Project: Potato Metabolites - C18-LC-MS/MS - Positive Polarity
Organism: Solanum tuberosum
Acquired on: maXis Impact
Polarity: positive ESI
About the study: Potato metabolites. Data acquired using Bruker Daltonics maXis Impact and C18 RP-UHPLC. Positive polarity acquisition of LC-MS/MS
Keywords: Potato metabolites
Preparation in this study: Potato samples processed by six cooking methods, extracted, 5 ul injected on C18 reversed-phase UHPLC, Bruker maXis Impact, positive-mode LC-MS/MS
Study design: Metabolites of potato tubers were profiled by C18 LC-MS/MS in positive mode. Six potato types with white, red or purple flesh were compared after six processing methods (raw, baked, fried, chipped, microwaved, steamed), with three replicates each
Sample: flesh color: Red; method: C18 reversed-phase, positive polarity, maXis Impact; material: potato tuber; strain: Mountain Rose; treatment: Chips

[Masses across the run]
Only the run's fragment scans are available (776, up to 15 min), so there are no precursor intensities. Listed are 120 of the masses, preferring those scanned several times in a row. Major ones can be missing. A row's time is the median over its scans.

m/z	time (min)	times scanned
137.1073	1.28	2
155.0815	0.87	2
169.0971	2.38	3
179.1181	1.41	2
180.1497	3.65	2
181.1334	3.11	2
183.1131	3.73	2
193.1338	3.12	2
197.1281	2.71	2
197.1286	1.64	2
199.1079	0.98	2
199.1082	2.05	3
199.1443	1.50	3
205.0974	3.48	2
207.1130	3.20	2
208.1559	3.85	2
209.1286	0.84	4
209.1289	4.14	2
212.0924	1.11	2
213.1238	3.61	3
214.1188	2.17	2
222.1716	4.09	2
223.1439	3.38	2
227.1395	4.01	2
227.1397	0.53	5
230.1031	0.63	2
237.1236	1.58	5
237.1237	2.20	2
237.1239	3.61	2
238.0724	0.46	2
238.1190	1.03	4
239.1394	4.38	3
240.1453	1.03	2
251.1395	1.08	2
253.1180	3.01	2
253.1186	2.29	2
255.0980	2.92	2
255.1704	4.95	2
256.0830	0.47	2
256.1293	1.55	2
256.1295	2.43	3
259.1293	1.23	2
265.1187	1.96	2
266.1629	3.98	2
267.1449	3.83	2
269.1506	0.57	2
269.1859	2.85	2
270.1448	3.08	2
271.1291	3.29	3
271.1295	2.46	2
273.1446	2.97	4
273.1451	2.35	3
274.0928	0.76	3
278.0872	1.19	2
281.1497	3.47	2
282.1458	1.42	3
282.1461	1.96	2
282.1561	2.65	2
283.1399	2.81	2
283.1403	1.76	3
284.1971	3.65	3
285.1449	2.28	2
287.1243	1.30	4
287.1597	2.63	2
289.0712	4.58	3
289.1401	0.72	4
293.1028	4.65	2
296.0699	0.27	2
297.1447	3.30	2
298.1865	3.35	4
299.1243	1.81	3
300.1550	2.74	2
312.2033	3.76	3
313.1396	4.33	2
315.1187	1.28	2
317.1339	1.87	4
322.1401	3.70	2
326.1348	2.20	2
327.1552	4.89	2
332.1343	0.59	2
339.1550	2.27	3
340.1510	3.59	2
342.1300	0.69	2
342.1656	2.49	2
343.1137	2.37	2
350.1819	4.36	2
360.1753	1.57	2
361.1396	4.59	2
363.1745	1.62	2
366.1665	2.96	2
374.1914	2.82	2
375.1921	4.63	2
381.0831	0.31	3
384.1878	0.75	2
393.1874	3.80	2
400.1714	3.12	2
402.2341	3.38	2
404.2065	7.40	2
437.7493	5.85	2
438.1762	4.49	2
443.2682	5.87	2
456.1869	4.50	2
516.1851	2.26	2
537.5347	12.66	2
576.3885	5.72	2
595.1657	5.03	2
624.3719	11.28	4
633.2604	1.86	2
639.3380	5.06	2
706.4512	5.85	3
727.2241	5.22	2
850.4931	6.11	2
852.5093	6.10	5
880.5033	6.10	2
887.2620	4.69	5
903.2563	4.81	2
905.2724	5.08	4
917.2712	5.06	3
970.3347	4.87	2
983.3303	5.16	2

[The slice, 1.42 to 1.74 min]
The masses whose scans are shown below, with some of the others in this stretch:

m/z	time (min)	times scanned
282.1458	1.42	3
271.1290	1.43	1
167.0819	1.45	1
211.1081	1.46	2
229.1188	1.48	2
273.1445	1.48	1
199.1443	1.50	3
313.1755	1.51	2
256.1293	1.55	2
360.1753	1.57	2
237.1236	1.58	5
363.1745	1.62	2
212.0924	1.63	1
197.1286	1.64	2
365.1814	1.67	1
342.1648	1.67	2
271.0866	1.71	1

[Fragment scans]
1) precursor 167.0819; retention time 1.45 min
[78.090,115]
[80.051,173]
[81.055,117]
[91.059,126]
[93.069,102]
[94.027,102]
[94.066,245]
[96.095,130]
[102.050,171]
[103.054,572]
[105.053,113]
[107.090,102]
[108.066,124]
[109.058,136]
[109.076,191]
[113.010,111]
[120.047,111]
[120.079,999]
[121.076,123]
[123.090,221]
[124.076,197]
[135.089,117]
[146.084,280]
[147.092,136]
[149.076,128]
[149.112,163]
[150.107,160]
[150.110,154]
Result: Likely formula C8H10N2O2 ([M+H]+, ion C8H11N2O2+). Some main peaks are unassigned, so the spectrum may be mixed.

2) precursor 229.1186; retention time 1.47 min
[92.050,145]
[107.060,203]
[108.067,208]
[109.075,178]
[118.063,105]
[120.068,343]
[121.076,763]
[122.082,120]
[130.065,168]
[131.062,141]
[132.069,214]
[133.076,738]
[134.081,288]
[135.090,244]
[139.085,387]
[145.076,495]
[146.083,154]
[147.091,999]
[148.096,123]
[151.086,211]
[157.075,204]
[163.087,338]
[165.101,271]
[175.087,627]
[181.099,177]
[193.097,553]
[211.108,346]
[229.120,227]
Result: Likely formula C10H16N2O4 ([M+H]+, ion C10H17N2O4+). Confidence 1.00. Likely class: Diazines.
Peak formulas, by exact mass: 92.050 = C6H6N+; 107.060 = C6H7N2+; 108.067 = C6H8N2+•; 109.075 = C6H9N2+; 120.068 = C7H8N2+•; 121.076 = C7H9N2+; 130.065 = C9H8N+; 132.069 = C8H8N2+•; 133.076 = C8H9N2+; 145.076 = C9H9N2+; 146.083 = C9H10N2+•; 151.086 = C8H11N2O+; 157.075 = C10H9N2+; 163.087 = C9H11N2O+; 165.101 = C9H13N2O+; 175.087 = C10H11N2O+; 193.097 = C10H13N2O2+; 211.108 = C10H15N2O3+; 229.120 = C10H17N2O4+ precursor

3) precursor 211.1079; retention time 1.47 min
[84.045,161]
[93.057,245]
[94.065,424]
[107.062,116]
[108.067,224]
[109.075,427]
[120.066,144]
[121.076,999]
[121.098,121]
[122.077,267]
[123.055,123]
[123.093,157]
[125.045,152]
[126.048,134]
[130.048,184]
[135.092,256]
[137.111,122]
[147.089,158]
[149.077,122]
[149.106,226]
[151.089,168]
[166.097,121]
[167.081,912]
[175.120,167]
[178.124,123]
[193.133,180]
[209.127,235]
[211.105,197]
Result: Likely formula C10H14N2O3 ([M+H]+, ion C10H15N2O3+). Confidence 0.79.
Peak formulas, by exact mass: 84.045 = C4H6NO+; 93.057 = C6H7N+•; 94.065 = C6H8N+; 108.067 = C6H8N2+•; 109.075 = C6H9N2+; 120.066 = C4H10NO3+; 121.076 = C7H9N2+; 123.055 = C6H7N2O+; 123.093 = C7H11N2+; 167.081 = C8H11N2O2+

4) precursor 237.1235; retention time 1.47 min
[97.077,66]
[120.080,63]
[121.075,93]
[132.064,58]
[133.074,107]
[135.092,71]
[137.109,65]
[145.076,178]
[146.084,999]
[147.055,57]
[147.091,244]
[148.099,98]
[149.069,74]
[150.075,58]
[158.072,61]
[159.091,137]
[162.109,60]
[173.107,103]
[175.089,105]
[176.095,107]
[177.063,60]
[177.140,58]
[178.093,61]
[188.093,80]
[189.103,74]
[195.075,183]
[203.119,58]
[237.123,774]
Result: Likely formula C12H16N2O3 ([M+H]+, ion C12H17N2O3+). Confidence 0.73.
Peak formulas, by exact mass: 97.077 = C5H9N2+; 120.080 = C8H10N+; 121.075 = C7H9N2+; 132.064 = C5H10NO3+; 145.076 = C9H9N2+; 146.084 = C9H10N2+•; 147.055 = C8H7N2O+; 159.091 = C10H11N2+; 173.107 = C11H13N2+; 176.095 = C10H12N2O+•; 189.103 = C11H13N2O+; 195.075 = C9H11N2O3+; 237.123 = C12H17N2O3+ precursor

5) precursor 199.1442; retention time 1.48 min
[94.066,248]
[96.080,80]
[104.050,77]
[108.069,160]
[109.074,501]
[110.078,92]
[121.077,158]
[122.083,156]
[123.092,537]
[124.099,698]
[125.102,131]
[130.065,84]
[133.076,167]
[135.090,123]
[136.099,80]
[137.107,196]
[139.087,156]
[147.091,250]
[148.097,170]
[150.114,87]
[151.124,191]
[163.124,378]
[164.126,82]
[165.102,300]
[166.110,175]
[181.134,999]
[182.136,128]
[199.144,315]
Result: The ion is C10H19N2O2+. Confidence 0.99.
Peak formulas, by exact mass: 94.066 = C6H8N+; 96.080 = C6H10N+; 104.050 = C7H6N+; 108.069 = C6H8N2+•; 121.077 = C7H9N2+; 122.083 = C7H10N2+•; 123.092 = C7H11N2+; 133.076 = C8H9N2+; 137.107 = C8H13N2+; 139.087 = C7H11N2O+; 165.102 = C9H13N2O+; 166.110 = C9H14N2O+•; 181.134 = C10H17N2O+; 199.144 = C10H19N2O2+ precursor

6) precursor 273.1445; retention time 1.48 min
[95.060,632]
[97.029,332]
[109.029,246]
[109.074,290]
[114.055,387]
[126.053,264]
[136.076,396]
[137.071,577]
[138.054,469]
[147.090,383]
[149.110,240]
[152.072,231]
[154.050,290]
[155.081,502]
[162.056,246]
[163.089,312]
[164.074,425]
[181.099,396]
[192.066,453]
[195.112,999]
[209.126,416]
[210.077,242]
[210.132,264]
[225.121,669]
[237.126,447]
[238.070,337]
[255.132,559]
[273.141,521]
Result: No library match. Formula: undetermined. Low-mass fragments fit 152.072 C8H10NO2+, 136.076 C8H10NO+, 114.055 C5H8NO2+, 97.029 C5H5O2+, 95.060 C5H7N2+.

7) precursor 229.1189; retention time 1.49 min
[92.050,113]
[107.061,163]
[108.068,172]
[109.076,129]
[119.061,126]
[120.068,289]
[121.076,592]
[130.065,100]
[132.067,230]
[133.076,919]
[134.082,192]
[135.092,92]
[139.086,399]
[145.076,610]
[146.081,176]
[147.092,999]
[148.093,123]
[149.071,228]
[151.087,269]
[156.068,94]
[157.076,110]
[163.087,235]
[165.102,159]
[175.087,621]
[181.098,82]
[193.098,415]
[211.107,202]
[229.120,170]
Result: Likely formula C10H16N2O4 ([M+H]+, ion C10H17N2O4+). Confidence 1.00.
Peak formulas, by exact mass: 92.050 = C6H6N+; 107.061 = C6H7N2+; 108.068 = C6H8N2+•; 109.076 = C6H9N2+; 119.061 = C7H7N2+; 120.068 = C7H8N2+•; 121.076 = C7H9N2+; 130.065 = C9H8N+; 132.067 = C8H8N2+•; 133.076 = C8H9N2+; 139.086 = C7H11N2O+; 145.076 = C9H9N2+; 149.071 = C8H9N2O+; 151.087 = C8H11N2O+; 157.076 = C10H9N2+; 163.087 = C9H11N2O+; 165.102 = C9H13N2O+; 175.087 = C10H11N2O+; 181.098 = C9H13N2O2+; 193.098 = C10H13N2O2+; 211.107 = C10H15N2O3+; 229.120 = C10H17N2O4+ precursor

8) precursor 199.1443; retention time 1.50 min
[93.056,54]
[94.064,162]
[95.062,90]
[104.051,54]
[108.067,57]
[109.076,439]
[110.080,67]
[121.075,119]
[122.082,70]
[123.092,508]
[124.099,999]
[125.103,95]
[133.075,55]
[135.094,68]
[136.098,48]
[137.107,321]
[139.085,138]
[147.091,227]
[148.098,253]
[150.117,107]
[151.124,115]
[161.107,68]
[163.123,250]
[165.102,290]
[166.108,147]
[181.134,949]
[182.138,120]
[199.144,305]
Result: The ion is C10H19N2O2+. Confidence 0.99.
Peak formulas, by exact mass: 94.064 = C6H8N+; 109.076 = C6H9N2+; 121.075 = C7H9N2+; 123.092 = C7H11N2+; 133.075 = C8H9N2+; 137.107 = C8H13N2+; 148.098 = C9H12N2+•; 151.124 = C9H15N2+; 163.123 = C10H15N2+; 165.102 = C9H13N2O+; 181.134 = C10H17N2O+; 199.144 = C10H19N2O2+ precursor

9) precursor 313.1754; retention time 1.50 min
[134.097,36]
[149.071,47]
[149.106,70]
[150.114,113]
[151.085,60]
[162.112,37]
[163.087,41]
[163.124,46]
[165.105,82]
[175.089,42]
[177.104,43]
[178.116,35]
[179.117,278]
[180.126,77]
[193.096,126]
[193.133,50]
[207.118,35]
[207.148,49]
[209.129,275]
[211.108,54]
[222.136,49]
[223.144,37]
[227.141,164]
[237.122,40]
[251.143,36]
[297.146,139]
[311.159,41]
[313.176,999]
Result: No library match. Formula: undetermined. Low-mass fragments fit 134.097 C9H12N+.

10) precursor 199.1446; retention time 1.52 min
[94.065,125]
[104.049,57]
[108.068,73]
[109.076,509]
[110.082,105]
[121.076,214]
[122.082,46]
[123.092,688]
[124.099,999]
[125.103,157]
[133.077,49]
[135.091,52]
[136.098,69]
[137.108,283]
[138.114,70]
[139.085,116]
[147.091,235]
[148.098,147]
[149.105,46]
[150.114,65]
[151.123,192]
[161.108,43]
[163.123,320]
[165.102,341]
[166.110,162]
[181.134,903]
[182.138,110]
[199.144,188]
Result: The ion is C10H19N2O2+. Confidence 0.99.
Peak formulas, by exact mass: 94.065 = C6H8N+; 104.049 = C7H6N+; 109.076 = C6H9N2+; 121.076 = C7H9N2+; 123.092 = C7H11N2+; 133.077 = C8H9N2+; 137.108 = C8H13N2+; 151.123 = C9H15N2+; 163.123 = C10H15N2+; 165.102 = C9H13N2O+; 166.110 = C9H14N2O+•; 181.134 = C10H17N2O+; 199.144 = C10H19N2O2+ precursor

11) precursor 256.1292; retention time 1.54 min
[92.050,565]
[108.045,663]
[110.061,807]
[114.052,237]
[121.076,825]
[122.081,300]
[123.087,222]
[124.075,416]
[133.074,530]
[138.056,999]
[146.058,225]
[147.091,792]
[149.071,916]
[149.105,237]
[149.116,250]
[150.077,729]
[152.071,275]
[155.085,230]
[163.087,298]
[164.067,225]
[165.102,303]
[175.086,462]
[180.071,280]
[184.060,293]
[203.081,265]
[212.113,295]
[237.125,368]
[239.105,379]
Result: Ion formula probably C11H18N3O4+. Confidence 0.62.
Peak formulas, by exact mass: 92.050 = C6H6N+; 108.045 = C6H6NO+; 110.061 = C6H8NO+; 121.076 = C7H9N2+; 124.075 = C7H10NO+; 138.056 = C7H8NO2+; 149.071 = C8H9N2O+; 150.077 = C5H12NO4+; 152.071 = C8H10NO2+; 163.087 = C9H11N2O+; 164.067 = C4H10N3O4+; 165.102 = C9H13N2O+; 175.086 = C10H11N2O+; 184.060 = C8H10NO4+; 203.081 = C11H11N2O2+

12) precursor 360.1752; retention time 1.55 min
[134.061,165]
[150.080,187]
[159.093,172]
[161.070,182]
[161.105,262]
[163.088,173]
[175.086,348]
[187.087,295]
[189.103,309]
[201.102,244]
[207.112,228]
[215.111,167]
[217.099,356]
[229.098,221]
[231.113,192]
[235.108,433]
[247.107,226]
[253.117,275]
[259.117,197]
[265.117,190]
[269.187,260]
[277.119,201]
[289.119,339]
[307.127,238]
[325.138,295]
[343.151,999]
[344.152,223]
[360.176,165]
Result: Ion formula probably C15H26N3O7+. Confidence 0.54.
Peak formulas, by exact mass: 150.080 = C8H10N2O+•; 161.070 = C9H9N2O+; 163.088 = C9H11N2O+; 175.086 = C10H11N2O+; 187.087 = C11H11N2O+; 189.103 = C11H13N2O+; 201.102 = C12H13N2O+; 207.112 = C11H15N2O2+; 217.099 = C12H13N2O2+; 229.098 = C13H13N2O2+; 231.113 = C13H15N2O2+; 235.108 = C12H15N2O3+; 247.107 = C13H15N2O3+; 253.117 = C12H17N2O4+; 259.117 = C12H19O6+; 265.117 = C13H17N2O4+; 269.187 = C14H25N2O3+; 277.119 = C14H17N2O4+; 289.119 = C15H17N2O4+; 307.127 = C15H19N2O5+; 325.138 = C15H21N2O6+; 343.151 = C15H23N2O7+; 360.176 = C15H26N3O7+ precursor

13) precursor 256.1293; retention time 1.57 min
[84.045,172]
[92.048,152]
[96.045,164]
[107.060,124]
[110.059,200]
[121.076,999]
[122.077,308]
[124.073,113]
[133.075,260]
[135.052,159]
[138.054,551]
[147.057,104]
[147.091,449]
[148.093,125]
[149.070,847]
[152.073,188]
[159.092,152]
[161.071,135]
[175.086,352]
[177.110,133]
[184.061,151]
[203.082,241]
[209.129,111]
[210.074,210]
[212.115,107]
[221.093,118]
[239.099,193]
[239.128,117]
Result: The ion is C11H18N3O4+. Confidence 1.00.
Peak formulas, by exact mass: 84.045 = C4H6NO+; 96.045 = C5H6NO+; 107.060 = C6H7N2+; 110.059 = C6H8NO+; 121.076 = C7H9N2+; 133.075 = C8H9N2+; 138.054 = C7H8NO2+; 149.070 = C8H9N2O+; 159.092 = C10H11N2+; 161.071 = C9H9N2O+; 175.086 = C10H11N2O+; 184.061 = C8H10NO4+; 203.082 = C11H11N2O2+; 210.074 = C10H12NO4+; 212.115 = C10H16N2O3+•; 221.093 = C11H13N2O3+

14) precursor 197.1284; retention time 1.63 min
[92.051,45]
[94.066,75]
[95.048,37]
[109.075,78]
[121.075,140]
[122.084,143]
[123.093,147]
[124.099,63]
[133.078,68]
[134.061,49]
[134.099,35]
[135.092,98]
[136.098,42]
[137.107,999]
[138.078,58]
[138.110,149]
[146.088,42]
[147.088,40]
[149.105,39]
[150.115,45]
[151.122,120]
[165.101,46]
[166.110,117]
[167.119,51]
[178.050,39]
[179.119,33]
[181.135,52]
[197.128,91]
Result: Likely formula C10H16N2O2 ([M+H]+, ion C10H17N2O2+). Confidence 0.82.
Peak formulas, by exact mass: 94.066 = C6H8N+; 121.075 = C7H9N2+; 122.084 = C7H10N2+•; 123.093 = C7H11N2+; 134.061 = C8H8NO+; 137.107 = C8H13N2+; 151.122 = C9H15N2+; 165.101 = C9H13N2O+; 166.110 = C9H14N2O+•; 167.119 = C9H15N2O+; 197.128 = C10H17N2O2+ precursor

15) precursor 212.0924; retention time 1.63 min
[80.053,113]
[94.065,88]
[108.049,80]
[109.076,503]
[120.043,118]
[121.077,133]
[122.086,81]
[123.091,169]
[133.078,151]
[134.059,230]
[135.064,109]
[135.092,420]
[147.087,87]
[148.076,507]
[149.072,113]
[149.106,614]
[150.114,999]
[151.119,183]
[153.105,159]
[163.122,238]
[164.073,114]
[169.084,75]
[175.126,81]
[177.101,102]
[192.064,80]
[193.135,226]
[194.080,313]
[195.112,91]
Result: Likely formula C10H13NO4 ([M+H]+, ion C10H14NO4+). Some main peaks are unassigned, so the spectrum may be mixed.

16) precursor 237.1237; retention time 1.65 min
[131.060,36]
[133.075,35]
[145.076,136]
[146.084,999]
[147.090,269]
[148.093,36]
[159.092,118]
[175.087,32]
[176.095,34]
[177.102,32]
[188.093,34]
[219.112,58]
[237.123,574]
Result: The ion is C12H17N2O3+. Confidence 0.98.
Peak formulas, by exact mass: 145.076 = C9H9N2+; 146.084 = C9H10N2+•; 159.092 = C10H11N2+; 219.112 = C12H15N2O2+; 237.123 = C12H17N2O3+ precursor

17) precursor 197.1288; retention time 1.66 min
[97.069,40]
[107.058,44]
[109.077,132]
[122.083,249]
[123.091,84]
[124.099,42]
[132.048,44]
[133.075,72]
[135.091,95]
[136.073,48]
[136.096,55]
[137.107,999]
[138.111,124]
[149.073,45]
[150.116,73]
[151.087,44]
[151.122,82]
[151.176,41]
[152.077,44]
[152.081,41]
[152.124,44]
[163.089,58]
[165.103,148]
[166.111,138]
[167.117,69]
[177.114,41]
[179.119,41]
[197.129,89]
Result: Likely formula C10H16N2O2 ([M+H]+, ion C10H17N2O2+). Confidence 0.82.
Peak formulas, by exact mass: 109.077 = C6H9N2+; 122.083 = C7H10N2+•; 123.091 = C7H11N2+; 133.075 = C8H9N2+; 137.107 = C8H13N2+; 151.087 = C8H11N2O+; 151.122 = C9H15N2+; 165.103 = C9H13N2O+; 166.111 = C9H14N2O+•; 167.117 = C9H15N2O+; 179.119 = C10H15N2O+; 197.129 = C10H17N2O2+ precursor

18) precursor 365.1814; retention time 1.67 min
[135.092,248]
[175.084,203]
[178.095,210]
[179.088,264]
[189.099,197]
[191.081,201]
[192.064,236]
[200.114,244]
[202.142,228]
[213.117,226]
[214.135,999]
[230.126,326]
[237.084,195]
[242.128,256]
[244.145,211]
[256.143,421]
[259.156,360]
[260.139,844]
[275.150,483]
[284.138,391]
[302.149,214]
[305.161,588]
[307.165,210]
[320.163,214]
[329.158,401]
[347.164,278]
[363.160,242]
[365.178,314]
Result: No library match. Formula: undetermined. Precursor loses C2H4O2 to 305.161.

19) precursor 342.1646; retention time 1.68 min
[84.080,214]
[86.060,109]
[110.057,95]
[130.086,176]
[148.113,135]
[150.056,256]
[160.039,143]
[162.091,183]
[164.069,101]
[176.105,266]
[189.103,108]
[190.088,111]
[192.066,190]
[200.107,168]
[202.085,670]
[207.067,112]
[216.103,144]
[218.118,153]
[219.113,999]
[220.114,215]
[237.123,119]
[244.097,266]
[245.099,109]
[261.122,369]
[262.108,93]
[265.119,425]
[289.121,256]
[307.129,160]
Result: Ion formula probably C15H24N3O6+. Confidence 0.61.
Peak formulas, by exact mass: 84.080 = C5H10N+; 86.060 = C4H8NO+; 130.086 = C6H12NO2+; 150.056 = C8H8NO2+; 160.039 = C9H6NO2+; 162.091 = C10H12NO+; 164.069 = C9H10NO2+; 189.103 = C11H13N2O+; 192.066 = C10H10NO3+; 200.107 = C13H14NO+; 202.085 = C12H12NO2+; 207.067 = C14H9NO+•; 216.103 = C13H14NO2+; 218.118 = C13H16NO2+; 219.113 = C12H15N2O2+; 237.123 = C12H17N2O3+; 244.097 = C14H14NO3+; 261.122 = C14H17N2O3+; 262.108 = C14H16NO4+; 265.119 = C13H17N2O4+; 307.129 = C15H19N2O5+

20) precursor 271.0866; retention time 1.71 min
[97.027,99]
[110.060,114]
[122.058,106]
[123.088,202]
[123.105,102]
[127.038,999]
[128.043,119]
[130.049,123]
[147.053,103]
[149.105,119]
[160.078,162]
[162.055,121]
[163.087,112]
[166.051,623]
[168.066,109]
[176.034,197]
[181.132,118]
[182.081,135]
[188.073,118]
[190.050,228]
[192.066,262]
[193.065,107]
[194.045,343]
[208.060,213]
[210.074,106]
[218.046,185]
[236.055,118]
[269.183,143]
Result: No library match. Formula: undetermined. Low-mass fragments fit 130.049 C5H8NO3+.

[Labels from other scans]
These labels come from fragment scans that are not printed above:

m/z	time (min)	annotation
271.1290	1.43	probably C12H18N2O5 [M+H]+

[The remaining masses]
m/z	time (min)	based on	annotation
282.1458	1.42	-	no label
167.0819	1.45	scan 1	probably C8H10N2O2 [M+H]+ (the spectrum may be mixed)
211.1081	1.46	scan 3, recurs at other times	probably C10H14N2O3 [M+H]+ (perhaps background, or a peak's tail)
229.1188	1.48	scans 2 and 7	probably C10H16N2O4 [M+H]+
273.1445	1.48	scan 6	no label
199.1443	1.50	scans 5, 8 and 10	C10H19N2O2+
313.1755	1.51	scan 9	no label
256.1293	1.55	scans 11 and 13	tentatively C11H18N3O4+
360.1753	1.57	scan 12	tentatively C15H26N3O7+
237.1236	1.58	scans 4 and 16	probably C12H16N2O3 [M+H]+
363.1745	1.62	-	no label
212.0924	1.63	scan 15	probably C10H13NO4 [M+H]+ (the spectrum may be mixed)
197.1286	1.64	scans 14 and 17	probably C10H16N2O2 [M+H]+
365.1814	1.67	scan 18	no label
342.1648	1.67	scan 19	tentatively C15H24N3O6+
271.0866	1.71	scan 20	no label